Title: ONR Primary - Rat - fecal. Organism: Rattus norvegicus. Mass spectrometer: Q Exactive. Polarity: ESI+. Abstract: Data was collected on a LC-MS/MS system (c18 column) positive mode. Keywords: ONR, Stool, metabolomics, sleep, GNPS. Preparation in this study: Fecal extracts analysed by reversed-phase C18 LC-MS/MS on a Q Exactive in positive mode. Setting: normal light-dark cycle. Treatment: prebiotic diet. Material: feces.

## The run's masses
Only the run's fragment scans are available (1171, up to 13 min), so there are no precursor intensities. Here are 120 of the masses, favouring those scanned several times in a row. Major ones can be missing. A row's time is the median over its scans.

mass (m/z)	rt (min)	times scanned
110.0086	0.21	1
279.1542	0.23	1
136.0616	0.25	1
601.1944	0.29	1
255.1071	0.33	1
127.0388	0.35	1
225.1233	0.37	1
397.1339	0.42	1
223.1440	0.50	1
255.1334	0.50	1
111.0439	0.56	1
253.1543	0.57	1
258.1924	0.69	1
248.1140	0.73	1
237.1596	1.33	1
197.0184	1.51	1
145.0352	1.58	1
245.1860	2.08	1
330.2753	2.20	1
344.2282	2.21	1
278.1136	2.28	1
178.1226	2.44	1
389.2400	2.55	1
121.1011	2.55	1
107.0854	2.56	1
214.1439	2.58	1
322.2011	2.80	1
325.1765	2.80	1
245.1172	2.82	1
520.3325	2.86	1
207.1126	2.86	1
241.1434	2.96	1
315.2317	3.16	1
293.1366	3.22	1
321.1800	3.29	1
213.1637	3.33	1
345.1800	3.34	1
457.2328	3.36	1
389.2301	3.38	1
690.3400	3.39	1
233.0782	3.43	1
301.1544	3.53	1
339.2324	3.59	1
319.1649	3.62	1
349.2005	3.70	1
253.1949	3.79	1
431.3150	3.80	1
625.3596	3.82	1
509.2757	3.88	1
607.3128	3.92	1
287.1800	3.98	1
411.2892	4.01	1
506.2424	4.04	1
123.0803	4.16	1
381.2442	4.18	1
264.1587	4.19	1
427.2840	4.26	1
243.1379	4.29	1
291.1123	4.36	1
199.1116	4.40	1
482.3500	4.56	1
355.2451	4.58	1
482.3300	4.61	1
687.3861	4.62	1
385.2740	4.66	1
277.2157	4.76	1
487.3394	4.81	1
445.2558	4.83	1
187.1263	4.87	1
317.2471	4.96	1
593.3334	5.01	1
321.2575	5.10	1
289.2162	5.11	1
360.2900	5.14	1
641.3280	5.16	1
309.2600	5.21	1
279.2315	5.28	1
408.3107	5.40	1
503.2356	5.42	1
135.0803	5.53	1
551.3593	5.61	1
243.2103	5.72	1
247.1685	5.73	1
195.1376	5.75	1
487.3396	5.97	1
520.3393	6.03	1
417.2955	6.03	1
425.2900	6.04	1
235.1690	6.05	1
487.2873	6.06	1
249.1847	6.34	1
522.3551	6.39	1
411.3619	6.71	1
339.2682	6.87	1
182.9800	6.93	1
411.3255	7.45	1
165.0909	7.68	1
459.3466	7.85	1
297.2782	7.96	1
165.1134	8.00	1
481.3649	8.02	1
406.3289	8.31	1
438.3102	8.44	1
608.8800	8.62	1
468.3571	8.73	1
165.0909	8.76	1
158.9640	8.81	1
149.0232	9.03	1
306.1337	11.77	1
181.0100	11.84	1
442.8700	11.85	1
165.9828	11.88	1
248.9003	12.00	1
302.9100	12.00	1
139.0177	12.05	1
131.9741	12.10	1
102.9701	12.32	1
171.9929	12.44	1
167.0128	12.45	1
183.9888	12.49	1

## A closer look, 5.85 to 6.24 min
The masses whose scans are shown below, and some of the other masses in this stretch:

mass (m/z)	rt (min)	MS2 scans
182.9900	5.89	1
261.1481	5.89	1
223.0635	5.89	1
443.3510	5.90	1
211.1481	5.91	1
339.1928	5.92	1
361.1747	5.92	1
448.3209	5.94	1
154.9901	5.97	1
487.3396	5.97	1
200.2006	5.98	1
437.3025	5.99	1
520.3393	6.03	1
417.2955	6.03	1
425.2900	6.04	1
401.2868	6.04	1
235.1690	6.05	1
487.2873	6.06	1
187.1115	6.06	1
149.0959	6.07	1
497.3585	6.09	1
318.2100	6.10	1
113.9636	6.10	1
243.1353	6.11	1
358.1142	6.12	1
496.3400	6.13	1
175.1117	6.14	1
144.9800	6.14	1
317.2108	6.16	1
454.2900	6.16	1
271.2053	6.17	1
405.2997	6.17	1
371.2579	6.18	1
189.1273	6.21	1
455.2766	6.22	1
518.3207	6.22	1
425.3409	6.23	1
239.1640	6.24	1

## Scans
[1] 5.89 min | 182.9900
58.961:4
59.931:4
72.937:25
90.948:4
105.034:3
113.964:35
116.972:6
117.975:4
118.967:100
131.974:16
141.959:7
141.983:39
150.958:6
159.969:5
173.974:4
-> Likely inorganic or metal-containing ion. (p = 0.80)

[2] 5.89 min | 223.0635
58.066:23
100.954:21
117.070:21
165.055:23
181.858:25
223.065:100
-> Likely inorganic or metal-containing ion. This scan alone may not settle the call. (p = 0.78)

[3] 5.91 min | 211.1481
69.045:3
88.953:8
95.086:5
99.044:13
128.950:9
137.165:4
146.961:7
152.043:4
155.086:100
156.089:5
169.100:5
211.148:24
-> Ion formula C16H19+; adduct and structure open. This scan alone may not settle the call. (p = 0.96).
Annotated peaks:
- m/z 95.086 C7H11+
- m/z 155.086 C12H11+ loss of C4H8
- m/z 169.100 C13H13+ loss of C3H6
- m/z 211.148 C16H19+ (precursor)

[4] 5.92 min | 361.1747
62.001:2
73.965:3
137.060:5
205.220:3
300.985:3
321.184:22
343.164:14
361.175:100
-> Precursor loses H2O to 343.164. Formula candidates: C15H31NaO6P+ 0.08. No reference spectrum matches.

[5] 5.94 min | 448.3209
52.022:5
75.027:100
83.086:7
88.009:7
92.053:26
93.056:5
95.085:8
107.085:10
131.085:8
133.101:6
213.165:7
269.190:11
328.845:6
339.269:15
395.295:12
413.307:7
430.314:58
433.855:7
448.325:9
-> Fragments with one fitting formula: 133.101 C10H13+, 131.085 C10H11+, 107.085 C8H11+, 95.085 C7H11+, 83.086 C6H11+. No formula scored well. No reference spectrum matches.

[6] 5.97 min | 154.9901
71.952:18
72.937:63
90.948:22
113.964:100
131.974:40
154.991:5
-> Likely inorganic or metal-containing ion. (p = 0.80)

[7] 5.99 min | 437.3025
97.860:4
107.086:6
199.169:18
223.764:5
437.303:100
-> Tentative composition C27H42NaO3+. (p = 0.51).
Annotated peaks:
- m/z 107.086 C8H11+
- m/z 199.169 C12H23O2+
- m/z 437.303 C27H42NaO3+ (precursor)

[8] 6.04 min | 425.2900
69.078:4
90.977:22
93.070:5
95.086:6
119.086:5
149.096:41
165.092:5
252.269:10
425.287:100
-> Fragments with one fitting formula: 165.092 C10H13O2+, 149.096 C10H13O+, 119.086 C9H11+, 95.086 C7H11+, 93.070 C7H9+. No formula scored well. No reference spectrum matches.

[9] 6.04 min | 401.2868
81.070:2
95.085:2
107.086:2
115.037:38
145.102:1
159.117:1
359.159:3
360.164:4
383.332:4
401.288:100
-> Ion C20H42NaO6+, likely [M+Na]+ of C20H42O6; structure open. This scan alone may not settle the call. (p = 0.80).
Annotated peaks:
- m/z 81.070 C6H9+
- m/z 95.085 C7H11+
- m/z 107.086 C8H11+
- m/z 115.037 C3H8NaO3+
- m/z 401.288 C20H42NaO6+ (precursor)

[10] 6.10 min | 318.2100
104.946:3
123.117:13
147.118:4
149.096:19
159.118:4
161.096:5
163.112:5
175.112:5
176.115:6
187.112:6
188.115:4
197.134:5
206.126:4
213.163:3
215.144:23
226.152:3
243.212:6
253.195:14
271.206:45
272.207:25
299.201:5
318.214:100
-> Fragments with one fitting formula: 123.117 C9H15+. No formula scored well. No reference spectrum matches.

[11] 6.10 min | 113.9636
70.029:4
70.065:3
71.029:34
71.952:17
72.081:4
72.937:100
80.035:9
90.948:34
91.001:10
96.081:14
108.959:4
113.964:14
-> Probably not a sample metabolite as such: iron adduct ion, FeC2H4NO+. (p = 0.97)

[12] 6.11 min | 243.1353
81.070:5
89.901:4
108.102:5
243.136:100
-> Ion formula C14H20NaO2+; adduct and structure open. Another ion of the same compound would help confirm this.

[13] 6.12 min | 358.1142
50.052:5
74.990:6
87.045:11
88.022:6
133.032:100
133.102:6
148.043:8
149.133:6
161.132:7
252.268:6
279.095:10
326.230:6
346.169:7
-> Fragments with one fitting formula: 87.045 C4H7O2+. No formula scored well. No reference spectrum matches.

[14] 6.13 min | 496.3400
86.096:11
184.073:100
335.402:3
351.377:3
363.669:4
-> Ion formula C24H51NO7P+; adduct and structure open. (p = 1.00). Class: Glycerophospholipids.
Annotated peaks:
- m/z 86.096 C5H12N+
- m/z 184.073 C5H15NO4P+

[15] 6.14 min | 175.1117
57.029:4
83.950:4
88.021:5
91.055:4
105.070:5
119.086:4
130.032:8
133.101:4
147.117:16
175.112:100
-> Ion formula C12H15O+; adduct and structure open. This scan alone may not settle the call. (p = 0.90).
Structure candidates for C12H14O [M+H]+, most likely first:
- 5-(3-methylidenecyclohexa-1,5-dien-1-yl)pent-3-en-2-one, C=C1C=C(CC=CC(C)=O)C=CC1 6%
- 5,8-dimethyl-3,4-dihydro-1H-naphthalen-2-one, Cc1ccc(C)c2c1CCC(=O)C2 5%
- 4-methyl-3,5,6,7-tetrahydro-2H-cyclopenta[f][1]benzofuran, Cc1c2c(cc3c1CCO3)CCC2 4%
- not listed 85%
Annotated peaks:
- m/z 91.055 C7H7+ loss of C5H8O
- m/z 105.070 C8H9+ loss of C4H6O
- m/z 119.086 C9H11+ loss of C3H4O
- m/z 133.101 C10H13+ loss of C2H2O
- m/z 147.117 C11H15+ loss of CO
- m/z 175.112 C12H15O+ (precursor)

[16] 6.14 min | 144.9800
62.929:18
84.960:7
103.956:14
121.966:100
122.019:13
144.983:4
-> Likely inorganic or metal-containing ion. (p = 0.80)

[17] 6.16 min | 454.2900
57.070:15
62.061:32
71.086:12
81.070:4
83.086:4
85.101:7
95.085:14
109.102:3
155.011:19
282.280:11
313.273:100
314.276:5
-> A weak lead: LPE 16:0, C21H44NO7P, [M+H]+. (p = 0.65).
Annotated peaks:
- m/z 57.070 C4H9+
- m/z 62.061 C2H8NO+
- m/z 71.086 C5H11+
- m/z 85.101 C6H13+
- m/z 95.085 C7H11+
- m/z 155.011 C3H8O5P+
- m/z 282.280 C18H36NO+
- m/z 313.273 C19H37O3+

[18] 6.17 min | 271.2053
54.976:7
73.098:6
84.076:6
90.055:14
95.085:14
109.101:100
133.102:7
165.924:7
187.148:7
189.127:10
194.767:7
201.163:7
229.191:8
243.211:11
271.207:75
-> Tentative composition C19H27O+. (p = 0.74).
Structure candidates for C19H26O [M+H]+, most likely first:
- CC(C=CC1=C(C)CCCC1(C)C)=C1C=C(C=O)CC1 7%
- CC1=C2CCC3C(CCC4=CC(O)C=CC43C)C2CC1 4%
- not listed 89%
Annotated peaks:
- m/z 95.085 C7H11+
- m/z 109.101 C8H13+
- m/z 133.102 C10H13+
- m/z 187.148 C14H19+ loss of C5H8O
- m/z 189.127 C13H17O+ loss of C6H10
- m/z 243.211 C18H27+ loss of CO
- m/z 271.207 C19H27O+ (precursor)

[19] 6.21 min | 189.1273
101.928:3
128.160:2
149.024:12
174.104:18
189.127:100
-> Ion C13H17O+, likely [M+H]+ of C13H16O; structure open. (p = 0.81).
Structure candidates for C13H16O [M+H]+, most likely first:
- 2,3,4,5,7-pentamethyl-1-benzofuran, Cc1cc(C)c2oc(C)c(C)c2c1C 27%
- 4-cyclopentylidene-2,6-dimethylcyclohexa-2,5-dien-1-one, CC1=CC(=C2CCCC2)C=C(C)C1=O 12%
- 5,6,7,8-tetramethyl-4H-chromene, Cc1c(C)c(C)c2c(c1C)CC=CO2 11%
- not listed 50%
Annotated peaks:
- m/z 174.104 C12H14O+•
- m/z 189.127 C13H17O+ (precursor)

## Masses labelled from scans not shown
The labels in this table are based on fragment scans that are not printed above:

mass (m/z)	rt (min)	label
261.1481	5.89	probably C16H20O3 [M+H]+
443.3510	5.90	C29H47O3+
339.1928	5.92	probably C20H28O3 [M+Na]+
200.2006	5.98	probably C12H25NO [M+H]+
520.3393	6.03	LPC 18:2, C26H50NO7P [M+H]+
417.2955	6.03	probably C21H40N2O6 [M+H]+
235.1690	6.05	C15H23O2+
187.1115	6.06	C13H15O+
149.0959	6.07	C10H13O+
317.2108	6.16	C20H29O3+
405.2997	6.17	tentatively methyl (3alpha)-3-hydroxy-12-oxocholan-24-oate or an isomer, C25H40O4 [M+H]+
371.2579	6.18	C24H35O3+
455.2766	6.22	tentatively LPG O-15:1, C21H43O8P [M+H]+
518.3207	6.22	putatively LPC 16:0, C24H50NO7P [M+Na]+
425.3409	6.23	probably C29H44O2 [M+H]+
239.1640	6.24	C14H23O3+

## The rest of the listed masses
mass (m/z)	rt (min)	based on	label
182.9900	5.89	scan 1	probably an inorganic or metal-containing ion
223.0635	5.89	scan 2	probably an inorganic or metal-containing ion
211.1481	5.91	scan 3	probably C16H19+
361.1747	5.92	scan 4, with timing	probably [M+2Na-H]+ of the molecule that gives 339.1928 (C20H28O3)
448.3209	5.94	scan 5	unassigned
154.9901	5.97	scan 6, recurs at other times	probably an inorganic or metal-containing ion (perhaps background, or a peak's tail)
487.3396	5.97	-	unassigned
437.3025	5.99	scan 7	tentatively C27H42NaO3+
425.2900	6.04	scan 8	unassigned
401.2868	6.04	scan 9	probably C20H42O6 [M+Na]+
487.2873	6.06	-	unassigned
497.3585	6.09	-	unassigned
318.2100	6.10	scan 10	unassigned
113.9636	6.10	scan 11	probably an iron adduct ion
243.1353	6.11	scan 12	probably C14H20NaO2+
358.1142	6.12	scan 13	unassigned
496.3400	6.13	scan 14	C24H51NO7P+
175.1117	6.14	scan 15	probably C12H15O+
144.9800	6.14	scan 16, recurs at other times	probably an inorganic or metal-containing ion (perhaps background, or a peak's tail)
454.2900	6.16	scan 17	tentatively LPE 16:0, C21H44NO7P [M+H]+
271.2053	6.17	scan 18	tentatively C19H27O+
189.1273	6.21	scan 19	probably C13H16O [M+H]+

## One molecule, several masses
- At 5.92 min, 2 masses probably come from one molecule, C20H28O3: 339.1928 [M+Na]+ and 361.1747 [M+2Na-H]+.